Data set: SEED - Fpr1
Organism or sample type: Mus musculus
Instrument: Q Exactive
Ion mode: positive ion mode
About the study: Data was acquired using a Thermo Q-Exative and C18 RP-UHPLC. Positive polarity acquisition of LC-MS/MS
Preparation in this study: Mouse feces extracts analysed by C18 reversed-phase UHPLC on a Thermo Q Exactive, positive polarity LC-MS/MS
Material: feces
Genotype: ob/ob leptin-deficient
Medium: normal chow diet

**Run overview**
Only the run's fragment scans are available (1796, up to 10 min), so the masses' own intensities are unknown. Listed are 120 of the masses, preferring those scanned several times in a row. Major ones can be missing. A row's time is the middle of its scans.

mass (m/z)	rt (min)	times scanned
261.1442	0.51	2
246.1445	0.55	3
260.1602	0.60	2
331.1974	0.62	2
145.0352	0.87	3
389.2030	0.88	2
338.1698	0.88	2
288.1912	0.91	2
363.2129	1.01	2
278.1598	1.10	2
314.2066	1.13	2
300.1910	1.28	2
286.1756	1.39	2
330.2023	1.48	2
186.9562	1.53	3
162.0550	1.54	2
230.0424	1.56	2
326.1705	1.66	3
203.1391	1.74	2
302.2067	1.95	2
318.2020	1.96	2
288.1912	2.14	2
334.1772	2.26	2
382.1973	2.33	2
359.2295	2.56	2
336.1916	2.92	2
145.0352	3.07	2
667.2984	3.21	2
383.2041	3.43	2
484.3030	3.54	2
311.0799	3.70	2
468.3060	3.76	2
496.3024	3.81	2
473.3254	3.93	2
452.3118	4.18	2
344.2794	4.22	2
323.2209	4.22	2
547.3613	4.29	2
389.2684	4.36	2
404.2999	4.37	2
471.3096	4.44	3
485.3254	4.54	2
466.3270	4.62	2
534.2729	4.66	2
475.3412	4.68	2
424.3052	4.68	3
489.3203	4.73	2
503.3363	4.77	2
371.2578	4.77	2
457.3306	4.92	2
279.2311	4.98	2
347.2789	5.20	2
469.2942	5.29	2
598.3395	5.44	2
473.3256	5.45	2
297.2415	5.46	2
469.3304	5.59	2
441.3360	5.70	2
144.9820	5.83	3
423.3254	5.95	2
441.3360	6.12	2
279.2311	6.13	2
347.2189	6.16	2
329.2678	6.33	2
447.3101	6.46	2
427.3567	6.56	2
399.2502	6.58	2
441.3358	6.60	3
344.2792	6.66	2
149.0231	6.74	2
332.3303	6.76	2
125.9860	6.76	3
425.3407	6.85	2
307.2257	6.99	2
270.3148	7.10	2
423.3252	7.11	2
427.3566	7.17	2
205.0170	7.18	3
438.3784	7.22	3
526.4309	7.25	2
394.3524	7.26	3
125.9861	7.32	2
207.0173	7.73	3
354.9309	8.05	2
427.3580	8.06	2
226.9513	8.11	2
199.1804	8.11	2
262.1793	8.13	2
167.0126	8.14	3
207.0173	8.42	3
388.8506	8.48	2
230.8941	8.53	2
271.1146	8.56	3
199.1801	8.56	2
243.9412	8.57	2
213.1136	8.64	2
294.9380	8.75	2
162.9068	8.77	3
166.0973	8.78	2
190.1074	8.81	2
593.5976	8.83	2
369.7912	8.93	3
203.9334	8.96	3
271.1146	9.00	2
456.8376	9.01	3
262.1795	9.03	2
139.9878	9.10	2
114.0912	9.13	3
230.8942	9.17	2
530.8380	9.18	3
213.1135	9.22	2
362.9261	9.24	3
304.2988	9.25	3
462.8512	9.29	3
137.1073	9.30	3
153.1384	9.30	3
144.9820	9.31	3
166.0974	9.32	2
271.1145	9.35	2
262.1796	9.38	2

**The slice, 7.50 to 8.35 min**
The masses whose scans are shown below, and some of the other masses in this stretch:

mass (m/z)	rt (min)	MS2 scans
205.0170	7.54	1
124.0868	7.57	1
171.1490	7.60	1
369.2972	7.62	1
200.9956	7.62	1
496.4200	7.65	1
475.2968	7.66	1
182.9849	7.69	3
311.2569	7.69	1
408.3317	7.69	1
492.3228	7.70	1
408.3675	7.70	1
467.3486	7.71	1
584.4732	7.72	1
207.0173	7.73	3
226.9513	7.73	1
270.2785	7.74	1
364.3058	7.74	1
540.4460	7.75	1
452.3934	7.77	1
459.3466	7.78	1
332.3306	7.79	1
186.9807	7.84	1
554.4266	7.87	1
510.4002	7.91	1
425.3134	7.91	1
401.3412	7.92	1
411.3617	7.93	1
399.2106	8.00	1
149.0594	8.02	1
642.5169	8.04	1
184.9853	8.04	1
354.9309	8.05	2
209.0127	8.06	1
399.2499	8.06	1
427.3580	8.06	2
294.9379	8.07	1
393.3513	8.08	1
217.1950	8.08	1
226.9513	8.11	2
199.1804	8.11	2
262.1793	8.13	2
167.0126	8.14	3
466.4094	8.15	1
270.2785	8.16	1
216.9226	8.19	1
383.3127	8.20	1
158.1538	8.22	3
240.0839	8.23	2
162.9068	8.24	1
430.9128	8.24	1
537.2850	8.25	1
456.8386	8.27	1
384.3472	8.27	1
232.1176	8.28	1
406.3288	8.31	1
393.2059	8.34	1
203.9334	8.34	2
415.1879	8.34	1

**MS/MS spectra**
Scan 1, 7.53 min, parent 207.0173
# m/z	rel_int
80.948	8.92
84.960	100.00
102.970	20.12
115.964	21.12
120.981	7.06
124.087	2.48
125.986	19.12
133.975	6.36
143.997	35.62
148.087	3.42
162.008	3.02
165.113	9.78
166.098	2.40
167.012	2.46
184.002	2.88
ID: Likely inorganic or metal-containing ion. (p = 0.80)

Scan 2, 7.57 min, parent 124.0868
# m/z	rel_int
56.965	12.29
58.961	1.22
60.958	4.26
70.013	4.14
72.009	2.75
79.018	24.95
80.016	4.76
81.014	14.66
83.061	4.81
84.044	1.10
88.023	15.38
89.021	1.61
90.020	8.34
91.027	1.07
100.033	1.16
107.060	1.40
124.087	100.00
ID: Tentative composition C6H10N3+.

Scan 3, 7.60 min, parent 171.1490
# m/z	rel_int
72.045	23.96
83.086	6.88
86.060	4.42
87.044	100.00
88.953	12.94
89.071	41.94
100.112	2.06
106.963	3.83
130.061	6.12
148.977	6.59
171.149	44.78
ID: Ion C9H19N2O+, likely [M+H]+ of C9H18N2O; structure open. Some main peaks are unassigned, so the spectrum may be mixed.

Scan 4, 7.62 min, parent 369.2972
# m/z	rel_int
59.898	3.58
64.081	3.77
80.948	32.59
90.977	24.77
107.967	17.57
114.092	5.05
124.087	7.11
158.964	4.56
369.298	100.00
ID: Tentative composition C20H42NaO4+. This ion alone may not settle the call.

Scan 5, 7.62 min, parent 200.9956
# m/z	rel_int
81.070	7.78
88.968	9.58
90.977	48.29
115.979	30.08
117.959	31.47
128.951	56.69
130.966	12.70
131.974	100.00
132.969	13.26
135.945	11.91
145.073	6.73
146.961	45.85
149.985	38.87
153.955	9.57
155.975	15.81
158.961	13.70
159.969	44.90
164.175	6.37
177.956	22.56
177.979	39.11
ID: Likely inorganic or metal-containing ion. (p = 0.80)

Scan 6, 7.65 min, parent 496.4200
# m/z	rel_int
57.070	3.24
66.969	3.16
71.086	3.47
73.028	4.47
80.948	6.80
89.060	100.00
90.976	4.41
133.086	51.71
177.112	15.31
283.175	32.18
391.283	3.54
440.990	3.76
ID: Ion C26H58NO7+, likely [M+NH4]+ of C26H54O7; structure open. (p = 0.90). Class: Organooxygen compounds.
Annotated peaks:
  m/z 73.028 C3H5O2+
  m/z 283.175 C12H27O7+

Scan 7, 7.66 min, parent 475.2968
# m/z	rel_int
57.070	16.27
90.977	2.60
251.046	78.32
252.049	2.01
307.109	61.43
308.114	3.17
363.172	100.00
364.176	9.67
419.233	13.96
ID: Ion C28H44O4P+, likely [M+H]+ of C28H43O4P; structure open. (p = 0.90). Class: Organic phosphoric acids and derivatives.
Annotated peaks:
  m/z 57.070 C4H9+
  m/z 251.046 C12H12O4P+
  m/z 307.109 C16H20O4P+
  m/z 363.172 C20H28O4P+
  m/z 419.233 C24H36O4P+

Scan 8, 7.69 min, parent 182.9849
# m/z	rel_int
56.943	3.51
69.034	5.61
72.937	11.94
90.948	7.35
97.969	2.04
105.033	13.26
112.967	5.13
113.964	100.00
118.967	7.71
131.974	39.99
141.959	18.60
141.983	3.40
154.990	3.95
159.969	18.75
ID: Likely inorganic or metal-containing ion. (p = 0.80)

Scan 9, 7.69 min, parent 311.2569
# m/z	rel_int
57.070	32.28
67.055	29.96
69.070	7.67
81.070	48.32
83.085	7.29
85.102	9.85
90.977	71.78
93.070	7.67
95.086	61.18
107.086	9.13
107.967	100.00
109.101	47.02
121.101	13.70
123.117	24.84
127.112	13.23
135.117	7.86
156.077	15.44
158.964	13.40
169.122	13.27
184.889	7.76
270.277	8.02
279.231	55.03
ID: Tentative composition C19H35O3+. This scan alone may not settle the call. (p = 0.87).
Annotated peaks:
  m/z 57.070 C4H9+
  m/z 67.055 C5H7+
  m/z 69.070 C5H9+
  m/z 81.070 C6H9+
  m/z 83.085 C6H11+
  m/z 85.102 C6H13+
  m/z 93.070 C7H9+
  m/z 95.086 C7H11+
  m/z 107.086 C8H11+
  m/z 109.101 C8H13+
  m/z 121.101 C9H13+
  m/z 123.117 C9H15+
  m/z 127.112 C8H15O+
  m/z 135.117 C10H15+
  m/z 169.122 C10H17O2+
  m/z 279.231 C18H31O2+

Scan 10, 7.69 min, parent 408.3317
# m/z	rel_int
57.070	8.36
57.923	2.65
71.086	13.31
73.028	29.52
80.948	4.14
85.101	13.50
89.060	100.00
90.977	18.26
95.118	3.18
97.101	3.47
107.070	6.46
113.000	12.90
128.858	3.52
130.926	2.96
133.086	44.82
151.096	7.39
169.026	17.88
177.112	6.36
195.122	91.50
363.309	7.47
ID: Tentatively 2-[2-[2-(2-dodecoxyethoxy)ethoxy]ethoxy]ethyl formate, CCCCCCCCCCCCOCCOCCOCCOCCOC=O or a related isomer (C21H42O6, [M+NH4]+). (p = 0.69). Class: Carboxylic acids and derivatives.
Annotated peaks:
  m/z 57.070 C4H9+
  m/z 71.086 C5H11+
  m/z 73.028 C3H5O2+
  m/z 85.101 C6H13+
  m/z 107.070 C4H11O3+
  m/z 151.096 C6H15O4+
  m/z 195.122 C8H19O5+
  m/z 363.309 C20H43O5+

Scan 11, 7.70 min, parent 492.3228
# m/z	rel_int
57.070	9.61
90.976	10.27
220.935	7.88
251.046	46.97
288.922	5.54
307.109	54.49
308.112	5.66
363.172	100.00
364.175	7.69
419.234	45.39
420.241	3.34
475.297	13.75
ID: Comes out with scan 7, and together they fit one molecule, C28H43O4P, as [M+H]+ there and [M+NH4]+ here. Tentatively bis(2,4-ditert-butylphenyl) hydrogen phosphate, CC(C)(C)c1ccc(OP(=O)(O)Oc2ccc(C(C)(C)C)cc2C(C)(C)C)c(C(C)(C)C)c1 (C28H43O4P, [M+NH4]+). (p = 0.64). Class: Organic phosphoric acids and derivatives.
Annotated peaks:
  m/z 57.070 C4H9+
  m/z 251.046 C12H12O4P+
  m/z 307.109 C16H20O4P+
  m/z 363.172 C20H28O4P+
  m/z 419.234 C24H36O4P+
  m/z 475.297 C28H44O4P+
Ranked candidates for C28H43O4P [M+NH4]+:
  bis(2,4-ditert-butylphenyl) hydrogen phosphate, CC(C)(C)c1ccc(OP(=O)(O)Oc2ccc(C(C)(C)C)cc2C(C)(C)C)c(C(C)(C)C)c1, p=64%
  bis(2,6-ditert-butylphenyl) hydrogen phosphate, CC(C)(C)c1cccc(C(C)(C)C)c1OP(=O)(O)Oc1c(C(C)(C)C)cccc1C(C)(C)C, p=4%
  bis(3,5-ditert-butylphenyl) hydrogen phosphate, CC(C)(C)c1cc(OP(=O)(O)Oc2cc(C(C)(C)C)cc(C(C)(C)C)c2)cc(C(C)(C)C)c1, p=3%
  something else, p=29%

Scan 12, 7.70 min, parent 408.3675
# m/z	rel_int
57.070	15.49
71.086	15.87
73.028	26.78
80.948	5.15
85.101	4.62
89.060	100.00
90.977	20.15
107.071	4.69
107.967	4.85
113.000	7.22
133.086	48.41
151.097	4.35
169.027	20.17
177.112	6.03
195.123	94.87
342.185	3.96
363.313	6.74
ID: Tentatively 2-[2-[2-(2-tetradecoxyethoxy)ethoxy]ethoxy]ethanol, CCCCCCCCCCCCCCOCCOCCOCCOCCO or a related isomer (C22H46O5, [M+NH4]+). (p = 0.61). Class: Organooxygen compounds.
Annotated peaks:
  m/z 57.070 C4H9+
  m/z 71.086 C5H11+
  m/z 73.028 C3H5O2+
  m/z 85.101 C6H13+
  m/z 107.071 C4H11O3+
  m/z 151.097 C6H15O4+
  m/z 195.123 C8H19O5+

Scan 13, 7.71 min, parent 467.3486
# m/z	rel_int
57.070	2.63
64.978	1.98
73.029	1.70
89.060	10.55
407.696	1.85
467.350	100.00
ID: Tentative composition C24H52O6P+. (p = 0.53).
Annotated peaks:
  m/z 57.070 C4H9+
  m/z 73.029 C3H5O2+
  m/z 467.350 precursor
Ranked candidates for C24H51O6P [M+H]+:
  ethyl (2-methoxy-3-octadecoxypropyl) hydrogen phosphate, CCCCCCCCCCCCCCCCCCOCC(COP(=O)(O)OCC)OC, p=25%
  CCCCCCCCCCCCCCCCCCOCC(COP(=O)(O)CCO)OC, p=6%
  1-(2-icosoxyethoxy)ethyl dihydrogen phosphate, CCCCCCCCCCCCCCCCCCCCOCCOC(C)OP(=O)(O)O, p=4%
  something else, p=65%

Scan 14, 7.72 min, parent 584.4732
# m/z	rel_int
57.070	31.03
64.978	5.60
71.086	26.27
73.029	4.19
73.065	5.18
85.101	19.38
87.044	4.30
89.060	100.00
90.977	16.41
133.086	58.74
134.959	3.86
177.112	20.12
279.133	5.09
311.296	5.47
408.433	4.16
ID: Tentatively CCCCCCCCCCCCCCOCCOCCOCCOCCOCCOCCOCCOCCO or a related isomer (C30H62O9, [M+NH4]+). (p = 0.59). Class: Organooxygen compounds.
Annotated peaks:
  m/z 57.070 C4H9+
  m/z 71.086 C5H11+
  m/z 73.029 C3H5O2+
  m/z 73.065 C4H9O+
  m/z 85.101 C6H13+
  m/z 87.044 C4H7O2+
  m/z 89.060 C4H9O2+
  m/z 133.086 C6H13O3+
  m/z 177.112 C8H17O4+
  m/z 311.296 C20H39O2+

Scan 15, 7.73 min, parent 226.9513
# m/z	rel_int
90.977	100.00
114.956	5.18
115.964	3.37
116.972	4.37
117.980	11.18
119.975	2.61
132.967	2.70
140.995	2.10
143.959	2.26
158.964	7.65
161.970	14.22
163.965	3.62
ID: Likely salt cluster ion. (p = 0.80)

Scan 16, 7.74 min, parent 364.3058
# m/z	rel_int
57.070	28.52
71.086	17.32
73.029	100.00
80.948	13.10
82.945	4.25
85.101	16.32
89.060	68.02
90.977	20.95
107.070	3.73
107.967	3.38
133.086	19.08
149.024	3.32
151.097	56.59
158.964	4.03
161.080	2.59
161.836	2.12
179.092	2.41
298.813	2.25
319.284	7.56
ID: [M+NH4]+ of C19H38O5; probably 2-[2-(2-dodecoxyethoxy)ethoxy]ethyl formate, CCCCCCCCCCCCOCCOCCOCCOC=O or a near isomer. (p = 0.72). Class: Carboxylic acids and derivatives.
Annotated peaks:
  m/z 57.070 C4H9+
  m/z 71.086 C5H11+
  m/z 73.029 C3H5O2+
  m/z 85.101 C6H13+
  m/z 151.097 C6H15O4+
  m/z 319.284 C18H39O4+

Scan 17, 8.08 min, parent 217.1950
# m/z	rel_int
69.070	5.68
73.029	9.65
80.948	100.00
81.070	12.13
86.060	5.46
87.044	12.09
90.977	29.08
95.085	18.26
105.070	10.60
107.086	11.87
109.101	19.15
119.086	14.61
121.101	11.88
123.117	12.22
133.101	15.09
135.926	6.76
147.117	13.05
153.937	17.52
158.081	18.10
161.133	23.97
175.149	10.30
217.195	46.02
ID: Ion formula C16H25+; adduct and structure open.

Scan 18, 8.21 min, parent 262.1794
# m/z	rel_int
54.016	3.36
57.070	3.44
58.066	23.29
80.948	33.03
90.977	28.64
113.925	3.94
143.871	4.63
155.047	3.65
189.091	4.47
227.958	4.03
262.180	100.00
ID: Ion formula C16H24NO2+; adduct and structure open. This scan alone may not settle the call.

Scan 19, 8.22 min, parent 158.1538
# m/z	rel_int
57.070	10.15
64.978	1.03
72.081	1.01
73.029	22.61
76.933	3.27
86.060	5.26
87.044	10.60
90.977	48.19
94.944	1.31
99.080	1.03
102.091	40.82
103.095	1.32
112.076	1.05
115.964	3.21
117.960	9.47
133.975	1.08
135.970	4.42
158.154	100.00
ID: Tentative composition C9H20NO+.

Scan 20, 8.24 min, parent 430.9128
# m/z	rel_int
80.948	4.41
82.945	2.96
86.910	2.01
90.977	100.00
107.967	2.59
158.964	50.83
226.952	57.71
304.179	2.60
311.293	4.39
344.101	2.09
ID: Likely salt cluster ion. (p = 0.84)

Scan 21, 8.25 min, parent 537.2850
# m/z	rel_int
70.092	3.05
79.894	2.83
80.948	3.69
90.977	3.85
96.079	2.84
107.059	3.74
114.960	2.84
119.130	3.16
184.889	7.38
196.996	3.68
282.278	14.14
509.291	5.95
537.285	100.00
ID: Tentative composition C33H37N4O3+. This scan alone may not settle the call.

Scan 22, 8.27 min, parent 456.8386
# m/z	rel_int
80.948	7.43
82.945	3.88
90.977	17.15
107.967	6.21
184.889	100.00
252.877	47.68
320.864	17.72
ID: Likely inorganic or metal-containing ion. (p = 0.80)

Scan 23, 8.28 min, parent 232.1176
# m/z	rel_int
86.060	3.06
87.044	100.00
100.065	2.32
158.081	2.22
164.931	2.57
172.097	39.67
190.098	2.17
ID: Tentatively 2-[acetyl(2-acetyloxyethyl)amino]ethyl acetate, CC(=O)OCCN(CCOC(C)=O)C(C)=O (C10H17NO5, [M+H]+). (p = 0.51). Class: Carboxylic acids and derivatives.
Annotated peaks:
  m/z 87.044 C4H7O2+
  m/z 172.097 C8H14NO3+
Ranked candidates for C10H17NO5 [M+H]+:
  2-[acetyl(2-acetyloxyethyl)amino]ethyl acetate, CC(=O)OCCN(CCOC(C)=O)C(C)=O, p=51%
  something else, p=49%

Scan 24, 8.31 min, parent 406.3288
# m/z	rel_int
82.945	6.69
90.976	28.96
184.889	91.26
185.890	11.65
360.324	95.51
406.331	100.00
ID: Ion formula C23H45NNaO3+; adduct and structure open. This ion alone may not settle the call.

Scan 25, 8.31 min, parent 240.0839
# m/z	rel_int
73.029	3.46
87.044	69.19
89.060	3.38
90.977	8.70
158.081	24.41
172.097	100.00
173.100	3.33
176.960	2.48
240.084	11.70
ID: Ion C9H15NNaO5+, likely [M+Na]+ of C9H15NO5; structure open. This ion alone may not settle the call. (p = 0.72).
Annotated peaks:
  m/z 87.044 C4H7O2+
  m/z 158.081 C7H12NO3+
  m/z 172.097 C8H14NO3+
  m/z 240.084 precursor

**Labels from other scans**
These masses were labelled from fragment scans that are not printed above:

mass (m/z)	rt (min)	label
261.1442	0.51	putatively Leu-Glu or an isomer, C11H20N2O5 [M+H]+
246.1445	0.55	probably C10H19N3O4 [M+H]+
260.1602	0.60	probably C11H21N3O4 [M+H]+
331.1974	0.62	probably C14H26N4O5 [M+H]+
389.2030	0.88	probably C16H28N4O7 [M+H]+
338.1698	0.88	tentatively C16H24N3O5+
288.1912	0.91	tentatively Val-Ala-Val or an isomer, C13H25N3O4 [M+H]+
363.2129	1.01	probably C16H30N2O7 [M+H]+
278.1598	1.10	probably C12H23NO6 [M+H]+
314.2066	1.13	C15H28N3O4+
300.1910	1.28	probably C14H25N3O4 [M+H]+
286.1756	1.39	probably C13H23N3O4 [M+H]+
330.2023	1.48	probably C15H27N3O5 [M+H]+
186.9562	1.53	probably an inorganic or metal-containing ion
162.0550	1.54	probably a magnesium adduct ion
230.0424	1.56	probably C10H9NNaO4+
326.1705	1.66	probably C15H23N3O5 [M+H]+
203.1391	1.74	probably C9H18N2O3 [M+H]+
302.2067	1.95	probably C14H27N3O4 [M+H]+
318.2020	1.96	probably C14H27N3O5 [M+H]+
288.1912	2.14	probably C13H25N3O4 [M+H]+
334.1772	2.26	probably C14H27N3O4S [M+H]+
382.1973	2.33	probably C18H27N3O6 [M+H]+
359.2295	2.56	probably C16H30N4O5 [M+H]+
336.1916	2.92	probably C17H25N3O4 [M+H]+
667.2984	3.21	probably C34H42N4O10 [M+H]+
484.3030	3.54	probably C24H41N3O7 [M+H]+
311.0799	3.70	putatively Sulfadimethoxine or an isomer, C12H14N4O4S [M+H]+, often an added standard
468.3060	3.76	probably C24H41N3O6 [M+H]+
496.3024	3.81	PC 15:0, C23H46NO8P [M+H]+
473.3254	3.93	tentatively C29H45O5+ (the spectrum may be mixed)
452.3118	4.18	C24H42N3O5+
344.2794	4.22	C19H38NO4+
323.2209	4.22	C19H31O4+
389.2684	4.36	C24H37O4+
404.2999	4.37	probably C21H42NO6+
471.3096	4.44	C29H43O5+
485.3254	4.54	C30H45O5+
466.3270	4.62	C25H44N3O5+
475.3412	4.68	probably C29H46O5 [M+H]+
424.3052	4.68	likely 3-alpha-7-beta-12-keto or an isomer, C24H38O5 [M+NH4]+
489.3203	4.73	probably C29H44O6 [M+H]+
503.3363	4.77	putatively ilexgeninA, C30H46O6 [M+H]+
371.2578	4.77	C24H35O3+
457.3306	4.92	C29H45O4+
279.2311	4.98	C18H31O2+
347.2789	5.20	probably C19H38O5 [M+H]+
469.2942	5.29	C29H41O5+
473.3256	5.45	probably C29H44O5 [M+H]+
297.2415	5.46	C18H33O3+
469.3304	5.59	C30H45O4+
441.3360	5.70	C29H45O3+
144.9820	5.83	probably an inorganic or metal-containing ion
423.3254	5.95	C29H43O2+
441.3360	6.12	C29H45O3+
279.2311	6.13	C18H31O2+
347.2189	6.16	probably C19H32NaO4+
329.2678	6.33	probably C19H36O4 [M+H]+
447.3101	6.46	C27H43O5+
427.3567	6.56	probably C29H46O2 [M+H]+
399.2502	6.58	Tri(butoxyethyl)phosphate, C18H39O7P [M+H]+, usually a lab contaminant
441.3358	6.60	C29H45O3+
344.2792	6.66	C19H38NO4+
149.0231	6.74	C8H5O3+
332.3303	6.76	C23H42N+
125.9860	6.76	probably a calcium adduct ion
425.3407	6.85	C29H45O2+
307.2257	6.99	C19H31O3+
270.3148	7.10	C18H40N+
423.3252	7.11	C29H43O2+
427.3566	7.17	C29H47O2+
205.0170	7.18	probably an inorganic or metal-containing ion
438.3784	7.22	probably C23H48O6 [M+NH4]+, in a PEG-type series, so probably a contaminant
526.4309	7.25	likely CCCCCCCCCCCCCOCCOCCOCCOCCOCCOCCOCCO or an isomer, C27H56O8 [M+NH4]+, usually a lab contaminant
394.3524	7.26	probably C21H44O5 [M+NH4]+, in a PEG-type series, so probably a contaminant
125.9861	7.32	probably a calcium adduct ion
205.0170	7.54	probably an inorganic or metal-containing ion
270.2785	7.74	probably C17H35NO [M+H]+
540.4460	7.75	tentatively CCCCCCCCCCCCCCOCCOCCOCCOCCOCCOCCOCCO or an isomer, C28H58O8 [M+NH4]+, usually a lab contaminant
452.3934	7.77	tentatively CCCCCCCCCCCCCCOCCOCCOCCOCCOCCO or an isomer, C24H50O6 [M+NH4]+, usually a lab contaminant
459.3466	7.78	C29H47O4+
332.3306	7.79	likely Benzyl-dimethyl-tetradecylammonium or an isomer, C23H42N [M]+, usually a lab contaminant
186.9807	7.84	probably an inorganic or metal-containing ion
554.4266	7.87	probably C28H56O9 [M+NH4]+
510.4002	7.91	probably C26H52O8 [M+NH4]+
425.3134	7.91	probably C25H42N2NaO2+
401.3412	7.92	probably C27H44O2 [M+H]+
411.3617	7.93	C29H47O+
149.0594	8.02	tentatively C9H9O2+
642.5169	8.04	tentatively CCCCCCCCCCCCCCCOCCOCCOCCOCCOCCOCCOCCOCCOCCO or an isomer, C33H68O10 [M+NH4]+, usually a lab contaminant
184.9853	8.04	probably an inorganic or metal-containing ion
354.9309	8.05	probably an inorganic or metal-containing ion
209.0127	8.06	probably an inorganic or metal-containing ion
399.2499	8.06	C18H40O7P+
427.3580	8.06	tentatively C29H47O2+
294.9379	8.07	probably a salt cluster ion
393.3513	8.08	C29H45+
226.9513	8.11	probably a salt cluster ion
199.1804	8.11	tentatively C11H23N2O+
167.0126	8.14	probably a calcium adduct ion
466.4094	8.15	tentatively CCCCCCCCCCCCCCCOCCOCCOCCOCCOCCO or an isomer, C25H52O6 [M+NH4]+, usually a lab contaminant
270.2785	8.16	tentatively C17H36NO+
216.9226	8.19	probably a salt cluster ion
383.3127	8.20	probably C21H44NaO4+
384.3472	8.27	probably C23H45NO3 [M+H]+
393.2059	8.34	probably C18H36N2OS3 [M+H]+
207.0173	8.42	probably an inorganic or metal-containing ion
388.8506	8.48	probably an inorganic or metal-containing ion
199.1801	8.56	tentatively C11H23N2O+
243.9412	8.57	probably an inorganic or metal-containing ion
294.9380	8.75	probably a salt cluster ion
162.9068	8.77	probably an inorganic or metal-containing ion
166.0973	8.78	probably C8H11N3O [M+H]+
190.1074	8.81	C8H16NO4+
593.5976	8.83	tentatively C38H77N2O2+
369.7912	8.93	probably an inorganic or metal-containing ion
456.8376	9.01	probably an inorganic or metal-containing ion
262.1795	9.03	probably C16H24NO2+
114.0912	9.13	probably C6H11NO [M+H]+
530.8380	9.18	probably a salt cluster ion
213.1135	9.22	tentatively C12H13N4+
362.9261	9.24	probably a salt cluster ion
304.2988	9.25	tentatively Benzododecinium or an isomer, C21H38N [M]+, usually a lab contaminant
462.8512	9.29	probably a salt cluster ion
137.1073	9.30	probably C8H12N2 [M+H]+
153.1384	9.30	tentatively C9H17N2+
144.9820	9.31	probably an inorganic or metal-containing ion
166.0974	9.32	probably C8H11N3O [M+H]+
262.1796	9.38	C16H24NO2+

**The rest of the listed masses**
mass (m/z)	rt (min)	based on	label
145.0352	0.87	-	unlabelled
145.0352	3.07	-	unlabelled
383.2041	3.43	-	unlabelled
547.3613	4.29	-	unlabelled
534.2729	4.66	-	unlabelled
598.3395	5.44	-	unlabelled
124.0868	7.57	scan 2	tentatively C6H10N3+
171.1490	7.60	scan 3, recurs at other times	probably C9H18N2O [M+H]+ (the spectrum may be mixed) (perhaps background, or a peak's tail)
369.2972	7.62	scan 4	tentatively C20H42NaO4+
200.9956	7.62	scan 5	probably an inorganic or metal-containing ion
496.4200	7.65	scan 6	probably C26H54O7 [M+NH4]+, in a PEG-type series, so probably a contaminant
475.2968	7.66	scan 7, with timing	probably [M+H]+ of the molecule that gives 492.3228 (C28H43O4P), usually a lab contaminant
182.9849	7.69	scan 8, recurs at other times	probably an inorganic or metal-containing ion (perhaps background, or a peak's tail)
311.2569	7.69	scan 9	tentatively C19H35O3+
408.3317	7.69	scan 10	tentatively 2-[2-[2-(2-dodecoxyethoxy)ethoxy]ethoxy]ethyl formate or an isomer, C21H42O6 [M+NH4]+, usually a lab contaminant
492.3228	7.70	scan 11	tentatively bis(2,4-ditert-butylphenyl) hydrogen phosphate, C28H43O4P [M+NH4]+, usually a lab contaminant
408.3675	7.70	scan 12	tentatively 2-[2-[2-(2-tetradecoxyethoxy)ethoxy]ethoxy]ethanol or an isomer, C22H46O5 [M+NH4]+, usually a lab contaminant
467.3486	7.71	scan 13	tentatively C24H52O6P+
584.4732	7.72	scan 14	tentatively CCCCCCCCCCCCCCOCCOCCOCCOCCOCCOCCOCCOCCO or an isomer, C30H62O9 [M+NH4]+, usually a lab contaminant
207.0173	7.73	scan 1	probably an inorganic or metal-containing ion
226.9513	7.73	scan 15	probably a salt cluster ion
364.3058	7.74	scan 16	likely 2-[2-(2-dodecoxyethoxy)ethoxy]ethyl formate or an isomer, C19H38O5 [M+NH4]+, usually a lab contaminant
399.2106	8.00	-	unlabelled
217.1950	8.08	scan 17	probably C16H25+
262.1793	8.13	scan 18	probably C16H24NO2+
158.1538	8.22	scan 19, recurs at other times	tentatively C9H20NO+ (perhaps background, or a peak's tail)
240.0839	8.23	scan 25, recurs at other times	probably C9H15NO5 [M+Na]+ (perhaps background, or a peak's tail)
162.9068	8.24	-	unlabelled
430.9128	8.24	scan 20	probably a salt cluster ion
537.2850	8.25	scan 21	tentatively C33H37N4O3+
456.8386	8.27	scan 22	probably an inorganic or metal-containing ion
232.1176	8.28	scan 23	tentatively 2-[acetyl(2-acetyloxyethyl)amino]ethyl acetate, C10H17NO5 [M+H]+, usually a lab contaminant
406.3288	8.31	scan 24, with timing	probably [M+Na]+ of the molecule that gives 384.3472 (C23H45NO3)
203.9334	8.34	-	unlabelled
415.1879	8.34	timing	probably [M+Na]+ of the molecule that gives 393.2059 (C18H36N2OS3)
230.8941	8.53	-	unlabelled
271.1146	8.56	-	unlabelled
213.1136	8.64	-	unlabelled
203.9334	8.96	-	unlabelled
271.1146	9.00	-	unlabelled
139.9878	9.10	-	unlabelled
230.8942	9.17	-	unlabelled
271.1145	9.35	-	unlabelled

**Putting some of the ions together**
- At 7.70 min, 2 masses probably come from one molecule, tentatively bis(2,4-ditert-butylphenyl) hydrogen phosphate (C28H43O4P), usually a lab contaminant: 492.3228 [M+NH4]+ and 475.2968 [M+H]+.
- At 8.27 min, 2 masses probably come from one molecule, C23H45NO3: 384.3472 [M+H]+ and 406.3288 [M+Na]+.
- At 8.34 min, 2 masses probably come from one molecule, C18H36N2OS3: 393.2059 [M+H]+ and 415.1879 [M+Na]+.